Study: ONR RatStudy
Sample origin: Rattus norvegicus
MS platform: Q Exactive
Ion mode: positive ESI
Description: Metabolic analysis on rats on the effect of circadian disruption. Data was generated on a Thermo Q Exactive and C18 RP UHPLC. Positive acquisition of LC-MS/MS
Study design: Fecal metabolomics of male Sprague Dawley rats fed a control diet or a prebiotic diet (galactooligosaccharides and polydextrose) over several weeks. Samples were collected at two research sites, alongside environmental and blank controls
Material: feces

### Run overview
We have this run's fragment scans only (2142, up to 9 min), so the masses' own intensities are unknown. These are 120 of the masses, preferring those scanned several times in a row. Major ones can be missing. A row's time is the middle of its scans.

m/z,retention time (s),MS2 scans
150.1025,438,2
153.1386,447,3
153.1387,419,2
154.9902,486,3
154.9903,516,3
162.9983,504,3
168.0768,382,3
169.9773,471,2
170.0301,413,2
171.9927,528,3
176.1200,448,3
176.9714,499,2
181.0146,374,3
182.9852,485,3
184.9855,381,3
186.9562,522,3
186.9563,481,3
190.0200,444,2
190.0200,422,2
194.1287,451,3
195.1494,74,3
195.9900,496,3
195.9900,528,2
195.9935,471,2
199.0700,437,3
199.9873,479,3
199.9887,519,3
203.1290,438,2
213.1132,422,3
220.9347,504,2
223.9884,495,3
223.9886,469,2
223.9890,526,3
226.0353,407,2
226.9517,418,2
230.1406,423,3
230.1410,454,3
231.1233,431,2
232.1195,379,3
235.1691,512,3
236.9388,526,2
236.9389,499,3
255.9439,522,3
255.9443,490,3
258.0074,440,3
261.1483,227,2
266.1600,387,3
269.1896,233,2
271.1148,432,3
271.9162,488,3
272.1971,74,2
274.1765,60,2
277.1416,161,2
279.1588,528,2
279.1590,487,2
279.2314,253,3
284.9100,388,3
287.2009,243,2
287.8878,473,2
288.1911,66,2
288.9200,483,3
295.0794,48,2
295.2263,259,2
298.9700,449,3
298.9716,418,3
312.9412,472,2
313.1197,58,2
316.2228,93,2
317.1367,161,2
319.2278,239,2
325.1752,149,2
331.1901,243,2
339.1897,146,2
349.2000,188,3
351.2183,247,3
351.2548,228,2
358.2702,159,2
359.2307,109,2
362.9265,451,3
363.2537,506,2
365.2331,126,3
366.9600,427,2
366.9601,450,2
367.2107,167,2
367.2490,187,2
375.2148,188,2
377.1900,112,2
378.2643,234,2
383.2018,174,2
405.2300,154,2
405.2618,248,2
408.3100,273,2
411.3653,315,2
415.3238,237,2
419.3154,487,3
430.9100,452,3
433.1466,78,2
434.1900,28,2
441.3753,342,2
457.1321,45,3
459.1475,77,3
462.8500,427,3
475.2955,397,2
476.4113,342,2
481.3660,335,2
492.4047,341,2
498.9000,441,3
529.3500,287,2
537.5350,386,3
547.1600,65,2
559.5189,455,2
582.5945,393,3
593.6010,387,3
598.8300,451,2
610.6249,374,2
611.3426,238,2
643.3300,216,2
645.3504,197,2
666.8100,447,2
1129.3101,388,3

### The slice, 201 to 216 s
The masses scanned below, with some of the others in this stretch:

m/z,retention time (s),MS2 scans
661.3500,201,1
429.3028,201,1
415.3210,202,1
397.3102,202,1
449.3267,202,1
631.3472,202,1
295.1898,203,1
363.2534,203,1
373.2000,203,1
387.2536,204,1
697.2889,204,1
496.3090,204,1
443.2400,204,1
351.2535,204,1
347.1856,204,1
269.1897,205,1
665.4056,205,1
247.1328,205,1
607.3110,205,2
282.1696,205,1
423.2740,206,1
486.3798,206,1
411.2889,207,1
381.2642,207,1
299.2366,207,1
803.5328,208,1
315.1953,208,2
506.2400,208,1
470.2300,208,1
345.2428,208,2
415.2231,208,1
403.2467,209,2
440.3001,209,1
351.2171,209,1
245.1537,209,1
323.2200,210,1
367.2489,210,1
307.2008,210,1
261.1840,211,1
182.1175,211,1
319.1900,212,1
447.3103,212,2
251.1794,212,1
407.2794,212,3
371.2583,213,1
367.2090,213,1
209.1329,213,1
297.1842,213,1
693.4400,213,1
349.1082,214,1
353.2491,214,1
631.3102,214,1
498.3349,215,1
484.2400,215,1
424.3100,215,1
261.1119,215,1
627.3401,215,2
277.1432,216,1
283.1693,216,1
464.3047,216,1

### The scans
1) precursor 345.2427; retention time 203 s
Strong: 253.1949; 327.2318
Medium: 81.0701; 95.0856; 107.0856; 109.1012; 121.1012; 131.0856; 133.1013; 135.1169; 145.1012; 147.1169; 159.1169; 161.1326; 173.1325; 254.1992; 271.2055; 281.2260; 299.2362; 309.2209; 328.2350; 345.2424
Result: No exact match. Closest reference: a known compound, CC1(C(=O)O)CCCC2(C)C1CCC13CC(CCC21)C1(CO)OC31 ([M+H-H2O]+ 317.2111), shifted by +28.0313 (+C2H4). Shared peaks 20, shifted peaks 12. That gives C22H33O3+. The scaffold is a hypothesis.
Peaks: 81.0701 C6H9+ | 95.0856 C7H11+ | 107.0856 C8H11+ | 109.1012 C8H13+ | 121.1012 C9H13+ | 131.0856 C10H11+ | 133.1013 C10H13+ | 135.1169 C10H15+ | 145.1012 C11H13+ | 147.1169 C11H15+ | 159.1169 C12H15+ | 161.1326 C12H17+ | 173.1325 C13H17+ | 253.1949 C19H25+ | 271.2055 C19H27O+ | 281.2260 C21H29+ | 299.2362 C21H31O+ | 309.2209 C22H29O+ | 327.2318 C22H31O2+ | 345.2424 precursor

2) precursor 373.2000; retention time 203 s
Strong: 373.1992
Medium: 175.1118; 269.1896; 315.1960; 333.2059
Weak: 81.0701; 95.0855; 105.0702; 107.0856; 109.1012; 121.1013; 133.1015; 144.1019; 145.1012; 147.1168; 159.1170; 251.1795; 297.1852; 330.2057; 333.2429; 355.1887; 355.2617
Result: Likely formula C20H30O5 ([M+Na]+, ion C20H30NaO5+). Confidence 0.95.
Peaks: 81.0701 C6H9+ | 95.0855 C7H11+ | 105.0702 C8H9+ | 107.0856 C8H11+ | 109.1012 C8H13+ | 121.1013 C9H13+ | 133.1015 C10H13+ | 145.1012 C11H13+ | 147.1168 C11H15+ | 159.1170 C12H15+ | 175.1118 C12H15O+ | 251.1795 C19H23+ | 297.1852 C20H25O2+ | 315.1960 C20H27O3+ | 355.1887 C20H28NaO4+ | 373.1992 precursor

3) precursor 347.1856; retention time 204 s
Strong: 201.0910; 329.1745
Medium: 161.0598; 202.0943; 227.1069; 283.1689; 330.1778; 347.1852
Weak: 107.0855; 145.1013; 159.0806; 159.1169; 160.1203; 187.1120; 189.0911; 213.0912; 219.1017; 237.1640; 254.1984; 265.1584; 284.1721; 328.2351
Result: Composition C20H27O5+; not identified further. Confidence 1.00.
Peaks: 107.0855 C8H11+ | 159.0806 C11H11O+ | 161.0598 C10H9O2+ | 187.1120 C13H15O+ | 189.0911 C12H13O2+ | 201.0910 C13H13O2+ | 213.0912 C14H13O2+ | 219.1017 C13H15O3+ | 227.1069 C15H15O2+ | 237.1640 C18H21+ | 265.1584 C19H21O+ | 283.1689 C19H23O2+ | 329.1745 C20H25O4+ | 347.1852 precursor

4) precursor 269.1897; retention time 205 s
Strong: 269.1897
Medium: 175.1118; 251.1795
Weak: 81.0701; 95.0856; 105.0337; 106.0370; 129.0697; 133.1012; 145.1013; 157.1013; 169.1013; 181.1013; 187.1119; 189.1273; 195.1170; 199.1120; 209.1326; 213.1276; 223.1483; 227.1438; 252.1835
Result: Composition C19H25O+; not identified further. Confidence 1.00.
Peaks: 81.0701 C6H9+ | 95.0856 C7H11+ | 105.0337 C7H5O+ | 129.0697 C10H9+ | 133.1012 C10H13+ | 145.1013 C11H13+ | 157.1013 C12H13+ | 169.1013 C13H13+ | 175.1118 C12H15O+ | 181.1013 C14H13+ | 187.1119 C13H15O+ | 189.1273 C13H17O+ | 195.1170 C15H15+ | 199.1120 C14H15O+ | 209.1326 C16H17+ | 213.1276 C15H17O+ | 223.1483 C17H19+ | 227.1438 C16H19O+ | 251.1795 C19H23+ | 269.1897 precursor

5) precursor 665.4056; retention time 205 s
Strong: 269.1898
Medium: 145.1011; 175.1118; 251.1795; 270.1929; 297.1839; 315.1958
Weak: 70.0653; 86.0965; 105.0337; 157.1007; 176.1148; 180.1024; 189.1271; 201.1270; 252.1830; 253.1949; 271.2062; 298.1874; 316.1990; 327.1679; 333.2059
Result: Composition C40H57O8+; not identified further. Confidence 0.94.
Peaks: 145.1011 C11H13+ | 175.1118 C12H15O+ | 251.1795 C19H23+ | 269.1898 C19H25O+ | 271.2062 C19H27O+ | 297.1839 C20H25O2+ | 315.1958 C20H27O3+

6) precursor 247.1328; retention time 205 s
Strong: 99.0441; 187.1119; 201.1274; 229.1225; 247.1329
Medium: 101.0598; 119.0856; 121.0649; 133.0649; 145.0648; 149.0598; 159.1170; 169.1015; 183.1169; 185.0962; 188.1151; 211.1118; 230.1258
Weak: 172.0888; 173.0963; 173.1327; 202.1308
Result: Composition C15H19O3+; not identified further. Confidence 1.00.
Peaks: 99.0441 C5H7O2+ | 101.0598 C5H9O2+ | 119.0856 C9H11+ | 121.0649 C8H9O+ | 133.0649 C9H9O+ | 145.0648 C10H9O+ | 149.0598 C9H9O2+ | 159.1170 C12H15+ | 169.1015 C13H13+ | 173.0963 C12H13O+ | 173.1327 C13H17+ | 183.1169 C14H15+ | 185.0962 C13H13O+ | 187.1119 C13H15O+ | 201.1274 C14H17O+ | 211.1118 C15H15O+ | 229.1225 C15H17O2+ | 247.1329 precursor

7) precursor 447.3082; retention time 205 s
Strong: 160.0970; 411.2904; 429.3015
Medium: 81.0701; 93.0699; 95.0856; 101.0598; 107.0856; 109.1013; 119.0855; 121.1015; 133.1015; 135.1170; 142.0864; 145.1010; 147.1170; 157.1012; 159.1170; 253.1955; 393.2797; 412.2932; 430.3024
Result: Composition C27H43O5+; not identified further. Confidence 1.00.
Peaks: 81.0701 C6H9+ | 93.0699 C7H9+ | 95.0856 C7H11+ | 101.0598 C5H9O2+ | 107.0856 C8H11+ | 109.1013 C8H13+ | 119.0855 C9H11+ | 121.1015 C9H13+ | 133.1015 C10H13+ | 135.1170 C10H15+ | 145.1010 C11H13+ | 147.1170 C11H15+ | 157.1012 C12H13+ | 159.1170 C12H15+ | 253.1955 C19H25+ | 393.2797 C27H37O2+ | 411.2904 C27H39O3+ | 429.3015 C27H41O4+

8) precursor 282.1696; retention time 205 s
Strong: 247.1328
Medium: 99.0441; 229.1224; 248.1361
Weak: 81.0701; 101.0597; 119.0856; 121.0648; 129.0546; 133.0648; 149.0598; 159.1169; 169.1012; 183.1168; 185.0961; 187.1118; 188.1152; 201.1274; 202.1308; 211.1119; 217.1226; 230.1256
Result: Likely formula C15H20O4 ([M+NH4]+, ion C15H24NO4+). Confidence 0.91.
Peaks: 99.0441 C5H7O2+ | 187.1118 C13H15O+ | 201.1274 C14H17O+ | 229.1224 C15H17O2+ | 247.1328 C15H19O3+

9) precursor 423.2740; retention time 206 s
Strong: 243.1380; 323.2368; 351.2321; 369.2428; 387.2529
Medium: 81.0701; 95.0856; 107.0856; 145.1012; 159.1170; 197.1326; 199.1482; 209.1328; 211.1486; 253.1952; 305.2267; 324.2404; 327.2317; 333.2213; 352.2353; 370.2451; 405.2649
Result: Likely formula C24H38O6 ([M+H]+, ion C24H39O6+). Confidence 0.97. Class: Steroids and steroid derivatives.
Possible structures for C24H38O6 [M+H]+ (probability): CC(CCC(=O)O)C1CCC2C3C(=O)C(O)C4CC(O)CCC4(C)C3CC(O)C12C (0.09) | CC(CCC(=O)O)C1CCC2C3C(O)CC4CC(O)CCC4(C)C3C(=O)C(O)C12C (0.08) | none of these (0.83)
Peaks: 81.0701 C6H9+ | 95.0856 C7H11+ | 107.0856 C8H11+ | 145.1012 C11H13+ | 159.1170 C12H15+ | 197.1326 C15H17+ | 199.1482 C15H19+ | 209.1328 C16H17+ | 211.1486 C16H19+ | 305.2267 C23H29+ | 323.2368 C23H31O+ | 327.2317 C22H31O2+ | 333.2213 C24H29O+ | 351.2321 C24H31O2+ | 369.2428 C24H33O3+ | 387.2529 C24H35O4+ | 405.2649 C24H37O5+

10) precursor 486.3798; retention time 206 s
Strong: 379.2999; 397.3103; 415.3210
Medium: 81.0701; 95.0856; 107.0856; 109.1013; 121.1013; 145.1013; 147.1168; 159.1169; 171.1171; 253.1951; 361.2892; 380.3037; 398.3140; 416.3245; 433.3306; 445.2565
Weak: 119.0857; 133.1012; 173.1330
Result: Likely formula C27H48O6 ([M+NH4]+, ion C27H52NO6+). Confidence 0.98. Class: Steroids and steroid derivatives.
Peaks: 81.0701 C6H9+ | 95.0856 C7H11+ | 107.0856 C8H11+ | 109.1013 C8H13+ | 119.0857 C9H11+ | 121.1013 C9H13+ | 133.1012 C10H13+ | 145.1013 C11H13+ | 147.1168 C11H15+ | 159.1169 C12H15+ | 171.1171 C13H15+ | 173.1330 C13H17+ | 253.1951 C19H25+ | 397.3103 C27H41O2+ | 415.3210 C27H43O3+ | 433.3306 C27H45O4+

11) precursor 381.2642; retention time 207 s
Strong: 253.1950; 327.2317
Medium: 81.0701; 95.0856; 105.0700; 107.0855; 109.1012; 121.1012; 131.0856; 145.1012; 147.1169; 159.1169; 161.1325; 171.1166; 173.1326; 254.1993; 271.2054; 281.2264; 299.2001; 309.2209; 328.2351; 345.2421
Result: Likely formula C22H36O5 ([M+H]+, ion C22H37O5+). Confidence 0.92. Class: Steroids and steroid derivatives.
Possible structures for C22H36O5 [M+H]+ (probability): Dinorhyocholic acid, CC(C(=O)O)C1CCC2C3C(O)C(O)C4CC(O)CCC4(C)C3CCC12C (0.29) | Dinoravicholic acid, CC(C(=O)O)C1C(O)CC2C3C(O)CC4CC(O)CCC4(C)C3CCC21C (0.07) | none of these (0.64)
Peaks: 81.0701 C6H9+ | 95.0856 C7H11+ | 105.0700 C8H9+ | 107.0855 C8H11+ | 109.1012 C8H13+ | 121.1012 C9H13+ | 131.0856 C10H11+ | 145.1012 C11H13+ | 147.1169 C11H15+ | 159.1169 C12H15+ | 161.1325 C12H17+ | 171.1166 C13H15+ | 173.1326 C13H17+ | 253.1950 C19H25+ | 271.2054 C19H27O+ | 281.2264 C21H29+ | 299.2001 C20H27O2+ | 309.2209 C22H29O+ | 327.2317 C22H31O2+ | 345.2421 C22H33O3+

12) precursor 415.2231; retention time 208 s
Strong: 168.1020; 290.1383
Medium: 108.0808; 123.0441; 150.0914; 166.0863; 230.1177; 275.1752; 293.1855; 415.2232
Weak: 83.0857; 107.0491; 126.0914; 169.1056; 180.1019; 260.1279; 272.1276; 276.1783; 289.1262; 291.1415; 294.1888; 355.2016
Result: Composition C23H31N2O5+; not identified further. Confidence 0.93.
Peaks: 83.0857 C6H11+ | 108.0808 C7H10N+ | 123.0441 C7H7O2+ | 126.0914 C7H12NO+ | 150.0914 C9H12NO+ | 166.0863 C9H12NO2+ | 168.1020 C9H14NO2+ | 180.1019 C10H14NO2+ | 230.1177 C14H16NO2+ | 260.1279 C15H18NO3+ | 272.1276 C16H18NO3+ | 275.1752 C16H23N2O2+ | 290.1383 C16H20NO4+ | 293.1855 C16H25N2O3+ | 415.2232 precursor

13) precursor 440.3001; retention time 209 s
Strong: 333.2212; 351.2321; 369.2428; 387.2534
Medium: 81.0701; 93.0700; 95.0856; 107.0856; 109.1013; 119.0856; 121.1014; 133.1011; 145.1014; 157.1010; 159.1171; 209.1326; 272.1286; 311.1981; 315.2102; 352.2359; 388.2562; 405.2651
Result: Comes out with scan 9, and the two masses fit one molecule, C24H38O6, as [M+H]+ there and [M+NH4]+ here. That would make the ion C24H42NO6+.
Possible structures for C24H38O6 [M+NH4]+ (probability): CC(CCC(=O)O)C1CCC2C3C(=O)C(O)C4CC(O)CCC4(C)C3CC(O)C12C (0.15) | CC(CCC(=O)O)C1CCC2C3C(O)CC4CC(=O)C(O)CC4(C)C3CC(O)C12C (0.03) | none of these (0.82)
Peaks: 81.0701 C6H9+ | 93.0700 C7H9+ | 95.0856 C7H11+ | 107.0856 C8H11+ | 109.1013 C8H13+ | 119.0856 C9H11+ | 121.1014 C9H13+ | 133.1011 C10H13+ | 145.1014 C11H13+ | 157.1010 C12H13+ | 159.1171 C12H15+ | 209.1326 C16H17+ | 351.2321 C24H31O2+ | 369.2428 C24H33O3+ | 387.2534 C24H35O4+ | 405.2651 C24H37O5+

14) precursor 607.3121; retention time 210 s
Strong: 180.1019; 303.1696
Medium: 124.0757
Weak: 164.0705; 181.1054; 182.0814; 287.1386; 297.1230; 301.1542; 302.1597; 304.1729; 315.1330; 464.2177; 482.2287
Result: Ion formula probably C33H43N4O7+. Confidence 0.82. Class: Tetrapyrroles and derivatives.
Peaks: 124.0757 C7H10NO+ | 180.1019 C10H14NO2+ | 303.1696 C17H23N2O3+

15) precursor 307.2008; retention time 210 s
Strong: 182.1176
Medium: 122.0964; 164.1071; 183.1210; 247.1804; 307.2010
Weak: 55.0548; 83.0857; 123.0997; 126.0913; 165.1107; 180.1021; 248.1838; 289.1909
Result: Ion formula probably C17H27N2O3+. Confidence 0.51.
Peaks: 83.0857 C6H11+ | 122.0964 C8H12N+ | 126.0913 C7H12NO+ | 164.1071 C10H14NO+ | 182.1176 C10H16NO2+ | 247.1804 C15H23N2O+ | 307.2010 precursor

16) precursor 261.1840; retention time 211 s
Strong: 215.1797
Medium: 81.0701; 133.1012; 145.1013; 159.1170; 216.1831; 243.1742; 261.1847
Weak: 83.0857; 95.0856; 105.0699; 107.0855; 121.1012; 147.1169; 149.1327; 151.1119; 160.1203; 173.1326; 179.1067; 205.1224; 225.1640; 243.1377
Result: Composition C17H25O2+; not identified further. Confidence 1.00.
Peaks: 81.0701 C6H9+ | 83.0857 C6H11+ | 95.0856 C7H11+ | 105.0699 C8H9+ | 107.0855 C8H11+ | 121.1012 C9H13+ | 133.1012 C10H13+ | 145.1013 C11H13+ | 147.1169 C11H15+ | 149.1327 C11H17+ | 151.1119 C10H15O+ | 159.1170 C12H15+ | 173.1326 C13H17+ | 179.1067 C11H15O2+ | 205.1224 C13H17O2+ | 215.1797 C16H23+ | 225.1640 C17H21+ | 243.1742 C17H23O+ | 261.1847 precursor

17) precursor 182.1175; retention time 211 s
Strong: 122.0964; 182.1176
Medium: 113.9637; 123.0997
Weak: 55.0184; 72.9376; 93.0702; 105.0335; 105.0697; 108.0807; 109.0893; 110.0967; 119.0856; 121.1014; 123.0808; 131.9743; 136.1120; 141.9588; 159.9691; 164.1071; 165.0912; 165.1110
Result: Likely formula C10H15NO2 ([M+H]+, ion C10H16NO2+). Confidence 0.98.
Possible structures for C10H15NO2 [M+H]+ (probability): 3-(2,4,5-trimethyl-1H-pyrrol-3-yl)propanoic acid, Cc1[nH]c(C)c(CCC(=O)O)c1C (0.13) | 3-(3,4,5-trimethyl-1H-pyrrol-2-yl)propanoic acid, Cc1[nH]c(CCC(=O)O)c(C)c1C (0.06) | none of these (0.81)
Peaks: 122.0964 C8H12N+ | 164.1071 C10H14NO+ | 182.1176 precursor

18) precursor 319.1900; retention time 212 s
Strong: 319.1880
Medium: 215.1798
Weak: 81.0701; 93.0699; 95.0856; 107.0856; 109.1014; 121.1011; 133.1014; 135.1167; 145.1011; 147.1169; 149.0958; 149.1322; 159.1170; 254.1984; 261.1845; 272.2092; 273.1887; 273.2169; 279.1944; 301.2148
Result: Likely formula C17H28O4 ([M+Na]+, ion C17H28NaO4+). Confidence 0.73.
Peaks: 81.0701 C6H9+ | 93.0699 C7H9+ | 95.0856 C7H11+ | 107.0856 C8H11+ | 109.1014 C8H13+ | 121.1011 C9H13+ | 133.1014 C10H13+ | 135.1167 C10H15+ | 145.1011 C11H13+ | 147.1169 C11H15+ | 149.0958 C10H13O+ | 149.1322 C11H17+ | 159.1170 C12H15+ | 215.1798 C16H23+ | 319.1880 precursor

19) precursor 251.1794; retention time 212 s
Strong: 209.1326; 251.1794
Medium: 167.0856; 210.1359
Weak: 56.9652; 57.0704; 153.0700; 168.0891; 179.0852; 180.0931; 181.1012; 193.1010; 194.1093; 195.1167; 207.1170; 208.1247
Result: Composition C19H23+; not identified further. Confidence 1.00.
Peaks: 167.0856 C13H11+ | 181.1012 C14H13+ | 209.1326 C16H17+ | 251.1794 precursor

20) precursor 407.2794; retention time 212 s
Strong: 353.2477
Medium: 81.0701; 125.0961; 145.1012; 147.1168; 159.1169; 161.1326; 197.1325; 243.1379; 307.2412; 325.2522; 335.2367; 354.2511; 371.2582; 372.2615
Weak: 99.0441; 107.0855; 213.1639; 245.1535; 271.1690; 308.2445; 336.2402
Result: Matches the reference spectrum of 3-alpha-7-beta-12-keto. Formula C24H38O5, ion [M+H]+, structure CC(CCC(=O)O)C1CCC2C3C(O)CC4CC(O)CCC4(C)C3CC(=O)C12C. Class: Lipids and lipid-like molecules / Steroids and steroid derivatives.
Peaks: 81.0701 C6H9+ | 107.0855 C8H11+ | 145.1012 C11H13+ | 147.1168 C11H15+ | 159.1169 C12H15+ | 161.1326 C12H17+ | 197.1325 C15H17+ | 213.1639 C16H21+ | 245.1535 C16H21O2+ | 307.2412 C23H31+ | 325.2522 C23H33O+ | 335.2367 C24H31O+ | 353.2477 C24H33O2+ | 371.2582 C24H35O3+

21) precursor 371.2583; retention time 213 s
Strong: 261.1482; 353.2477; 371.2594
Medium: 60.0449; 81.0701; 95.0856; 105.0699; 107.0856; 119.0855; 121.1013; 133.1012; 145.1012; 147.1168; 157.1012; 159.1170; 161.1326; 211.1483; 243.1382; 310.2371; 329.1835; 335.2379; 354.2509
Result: Comes out with scan 20, and the two masses fit one molecule, C24H38O5, as [M+H]+ there and [M+H-2H2O]+ here. So this ion is probably C24H35O3+.
Possible structures for C24H38O5 [M+H-2H2O]+ (probability): CC(CCC(=O)O)C1CCC2C3C(O)CC4CC(O)CCC4(C)C3C=C(O)C12C (0.07) | 3alpha,6beta,7beta-Trihydroxy-5beta-chol-22-en-24-oic Acid, CC(C=CC(=O)O)C1CCC2C3C(O)C(O)C4CC(O)CCC4(C)C3CCC12C (0.03) | none of these (0.90)
Peaks: 81.0701 C6H9+ | 95.0856 C7H11+ | 105.0699 C8H9+ | 107.0856 C8H11+ | 119.0855 C9H11+ | 121.1013 C9H13+ | 133.1012 C10H13+ | 145.1012 C11H13+ | 147.1168 C11H15+ | 157.1012 C12H13+ | 159.1170 C12H15+ | 161.1326 C12H17+ | 211.1483 C16H19+ | 243.1382 C16H19O2+ | 261.1482 C16H21O3+ | 335.2379 C24H31O+ | 353.2477 C24H33O2+ | 371.2594 precursor

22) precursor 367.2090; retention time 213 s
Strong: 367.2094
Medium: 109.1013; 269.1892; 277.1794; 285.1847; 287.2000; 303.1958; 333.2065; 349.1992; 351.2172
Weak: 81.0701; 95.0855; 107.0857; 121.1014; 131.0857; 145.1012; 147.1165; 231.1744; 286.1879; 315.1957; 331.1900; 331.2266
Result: Ion formula probably C20H31O6+. This scan alone may not settle the call. Confidence 0.60.
Peaks: 81.0701 C6H9+ | 95.0855 C7H11+ | 107.0857 C8H11+ | 109.1013 C8H13+ | 121.1014 C9H13+ | 131.0857 C10H11+ | 145.1012 C11H13+ | 147.1165 C11H15+ | 231.1744 C16H23O+ | 269.1892 C19H25O+ | 277.1794 C17H25O3+ | 285.1847 C19H25O2+ | 287.2000 C19H27O2+ | 303.1958 C19H27O3+ | 331.1900 C20H27O4+ | 349.1992 C20H29O5+ | 367.2094 precursor

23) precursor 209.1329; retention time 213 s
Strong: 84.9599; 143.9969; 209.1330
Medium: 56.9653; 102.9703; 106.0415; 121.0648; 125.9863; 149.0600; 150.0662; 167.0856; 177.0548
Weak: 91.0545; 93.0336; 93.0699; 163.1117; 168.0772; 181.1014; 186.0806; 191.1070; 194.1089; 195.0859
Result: Reads as calcium adduct ion (CaC10H21N2+). Confidence 0.56.

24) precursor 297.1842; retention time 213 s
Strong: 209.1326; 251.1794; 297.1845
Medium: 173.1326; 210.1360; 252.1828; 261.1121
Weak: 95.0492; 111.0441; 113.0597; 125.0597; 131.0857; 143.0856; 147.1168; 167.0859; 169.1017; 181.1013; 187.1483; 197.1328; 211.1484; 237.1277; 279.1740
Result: Composition C20H25O2+; not identified further. Confidence 1.00.
Peaks: 111.0441 C6H7O2+ | 113.0597 C6H9O2+ | 143.0856 C11H11+ | 147.1168 C11H15+ | 167.0859 C13H11+ | 173.1326 C13H17+ | 181.1013 C14H13+ | 187.1483 C14H19+ | 197.1328 C15H17+ | 209.1326 C16H17+ | 237.1277 C17H17O+ | 251.1794 C19H23+ | 297.1845 precursor

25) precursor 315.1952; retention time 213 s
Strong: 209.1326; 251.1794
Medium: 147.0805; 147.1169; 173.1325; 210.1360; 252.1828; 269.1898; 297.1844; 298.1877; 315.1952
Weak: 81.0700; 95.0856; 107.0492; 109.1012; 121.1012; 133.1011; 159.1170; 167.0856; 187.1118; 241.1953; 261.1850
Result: Composition C20H27O3+; not identified further. Confidence 1.00.
Peaks: 81.0700 C6H9+ | 95.0856 C7H11+ | 107.0492 C7H7O+ | 109.1012 C8H13+ | 121.1012 C9H13+ | 133.1011 C10H13+ | 147.0805 C10H11O+ | 147.1169 C11H15+ | 159.1170 C12H15+ | 167.0856 C13H11+ | 173.1325 C13H17+ | 187.1118 C13H15O+ | 209.1326 C16H17+ | 241.1953 C18H25+ | 251.1794 C19H23+ | 261.1850 C17H25O2+ | 269.1898 C19H25O+ | 297.1844 C20H25O2+ | 315.1952 precursor

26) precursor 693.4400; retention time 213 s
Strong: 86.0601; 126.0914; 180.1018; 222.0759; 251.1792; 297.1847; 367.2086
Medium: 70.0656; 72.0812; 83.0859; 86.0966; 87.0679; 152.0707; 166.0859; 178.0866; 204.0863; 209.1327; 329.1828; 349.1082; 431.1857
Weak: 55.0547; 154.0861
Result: Small ions: 86.0966 C5H12N+, 86.0601 C4H8NO+, 83.0859 C6H11+, 72.0812 C4H10N+, 70.0656 C4H8N+, 55.0547 C4H7+.

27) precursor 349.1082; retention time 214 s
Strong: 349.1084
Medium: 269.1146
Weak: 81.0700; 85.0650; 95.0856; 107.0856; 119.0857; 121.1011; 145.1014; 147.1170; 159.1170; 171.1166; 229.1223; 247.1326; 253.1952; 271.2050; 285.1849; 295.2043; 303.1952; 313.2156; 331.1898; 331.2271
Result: Likely formula C16H22O5S ([M+Na]+, ion C16H22NaO5S+). Confidence 0.93.
Peaks: 81.0700 C6H9+ | 85.0650 C5H9O+ | 95.0856 C7H11+ | 107.0856 C8H11+ | 119.0857 C9H11+ | 121.1011 C9H13+ | 145.1014 C11H13+ | 147.1170 C11H15+ | 159.1170 C12H15+ | 171.1166 C13H15+ | 247.1326 C15H19O3+ | 269.1146 C15H18NaO3+ | 349.1084 precursor

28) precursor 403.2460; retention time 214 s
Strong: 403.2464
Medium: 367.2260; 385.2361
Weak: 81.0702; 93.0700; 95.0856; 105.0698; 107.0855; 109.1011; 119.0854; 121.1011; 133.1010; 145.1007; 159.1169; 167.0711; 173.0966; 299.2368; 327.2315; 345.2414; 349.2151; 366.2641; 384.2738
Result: Elutes with scan 11, and the two masses fit one molecule, C22H36O5, as [M+H]+ there and [M+Na]+ here. Without that clue: Likely formula C24H34O5 ([M+H]+, ion C24H35O5+). Confidence 0.80. Class: Steroids and steroid derivatives.
Possible structures for C24H34O5 [M+H]+ (probability): Gamabufotalin, CC12CCC(O)CC1CCC1C2C(O)CC2(C)C(c3ccc(=O)oc3)CCC12O (0.07) | Telocinobufagin, CC12CCC(O)CC1(O)CCC1C2CCC2(C)C(c3ccc(=O)oc3)CCC12O (0.04) | CC12CCC(O)CC1CCC1C2CCC2(C)C(O)(c3coccc3=O)CCC12O (0.04) | Bufogenin B, CC12CCC(O)CC1CCC1C2CCC2(C)C(c3ccc(=O)oc3)C(O)CC12O (0.04) | none of these (0.81)
Peaks: 81.0702 C6H9+ | 93.0700 C7H9+ | 95.0856 C7H11+ | 105.0698 C8H9+ | 107.0855 C8H11+ | 109.1011 C8H13+ | 119.0854 C9H11+ | 121.1011 C9H13+ | 133.1010 C10H13+ | 145.1007 C11H13+ | 159.1169 C12H15+ | 167.0711 C9H11O3+ | 173.0966 C12H13O+ | 299.2368 C21H31O+ | 327.2315 C22H31O2+ | 345.2414 C22H33O3+ | 349.2151 C24H29O2+ | 367.2260 C24H31O3+ | 385.2361 C24H33O4+ | 403.2464 precursor

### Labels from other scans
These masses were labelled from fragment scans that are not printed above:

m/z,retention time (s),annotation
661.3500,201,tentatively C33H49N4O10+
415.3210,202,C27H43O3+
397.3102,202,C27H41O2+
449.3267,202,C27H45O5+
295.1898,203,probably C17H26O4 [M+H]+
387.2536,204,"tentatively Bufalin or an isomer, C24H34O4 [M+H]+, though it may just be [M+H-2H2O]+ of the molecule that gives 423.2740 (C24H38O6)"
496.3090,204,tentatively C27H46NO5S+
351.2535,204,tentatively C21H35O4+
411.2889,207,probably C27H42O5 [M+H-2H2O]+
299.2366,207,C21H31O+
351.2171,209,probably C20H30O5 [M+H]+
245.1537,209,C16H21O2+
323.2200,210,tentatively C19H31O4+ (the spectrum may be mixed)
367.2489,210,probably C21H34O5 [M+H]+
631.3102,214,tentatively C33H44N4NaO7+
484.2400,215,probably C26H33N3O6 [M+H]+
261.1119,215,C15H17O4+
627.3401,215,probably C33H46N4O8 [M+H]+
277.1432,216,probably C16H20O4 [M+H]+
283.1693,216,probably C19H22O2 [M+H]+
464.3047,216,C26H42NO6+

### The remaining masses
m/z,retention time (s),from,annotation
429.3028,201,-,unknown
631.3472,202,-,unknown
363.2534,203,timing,probably [M+H-H2O]+ of the molecule that gives 381.2642 (C22H36O5)
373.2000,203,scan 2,probably C20H30O5 [M+Na]+
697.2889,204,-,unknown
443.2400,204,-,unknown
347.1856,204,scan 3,C20H27O5+
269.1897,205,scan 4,C19H25O+
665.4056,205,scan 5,C40H57O8+
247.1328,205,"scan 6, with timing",probably [M+H-H2O]+ of the molecule that gives 282.1696 (C15H20O4)
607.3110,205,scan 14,tentatively C33H43N4O7+
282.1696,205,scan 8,probably C15H20O4 [M+NH4]+
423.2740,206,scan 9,probably C24H38O6 [M+H]+
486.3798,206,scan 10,probably C27H48O6 [M+NH4]+
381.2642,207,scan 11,probably C22H36O5 [M+H]+
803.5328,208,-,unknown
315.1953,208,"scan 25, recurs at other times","C20H27O3+ (perhaps background, or a peak's tail)"
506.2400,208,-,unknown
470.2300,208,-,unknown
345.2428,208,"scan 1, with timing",probably [M+H-2H2O]+ of the molecule that gives 381.2642 (C22H36O5)
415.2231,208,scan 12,C23H31N2O5+
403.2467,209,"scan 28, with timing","probably C24H34O5 [M+H]+, though it may just be [M+Na]+ of the molecule that gives 381.2642 (C22H36O5)"
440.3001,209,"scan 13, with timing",probably [M+NH4]+ of the molecule that gives 423.2740 (C24H38O6)
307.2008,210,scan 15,tentatively C17H27N2O3+
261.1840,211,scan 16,C17H25O2+
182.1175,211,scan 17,probably C10H15NO2 [M+H]+
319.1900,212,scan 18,probably C17H28O4 [M+Na]+
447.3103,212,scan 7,C27H43O5+
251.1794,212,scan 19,C19H23+
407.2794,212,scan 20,"putatively 3-alpha-7-beta-12-keto, C24H38O5 [M+H]+"
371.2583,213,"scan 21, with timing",probably [M+H-2H2O]+ of the molecule that gives 407.2794 (putatively 3-alpha-7-beta-12-keto)
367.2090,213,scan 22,tentatively C20H31O6+
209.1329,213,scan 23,probably a calcium adduct ion
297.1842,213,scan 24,C20H25O2+
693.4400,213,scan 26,unknown
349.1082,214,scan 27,probably C16H22O5S [M+Na]+
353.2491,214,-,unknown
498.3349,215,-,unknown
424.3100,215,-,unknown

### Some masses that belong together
- At 205 s, 2 masses probably come from one molecule, C15H20O4: 282.1696 [M+NH4]+ and 247.1328 [M+H-H2O]+.
- At 206 s, 2 masses probably come from one molecule, C24H38O6: 423.2740 [M+H]+ and 440.3001 [M+NH4]+.
- At 207 s, 3 masses probably come from one molecule, C22H36O5: 381.2642 [M+H]+, 363.2534 [M+H-H2O]+ and 345.2428 [M+H-2H2O]+.
- At 212 s, 2 masses probably come from one molecule, putatively 3-alpha-7-beta-12-keto (C24H38O5): 407.2794 [M+H]+ and 371.2583 [M+H-2H2O]+.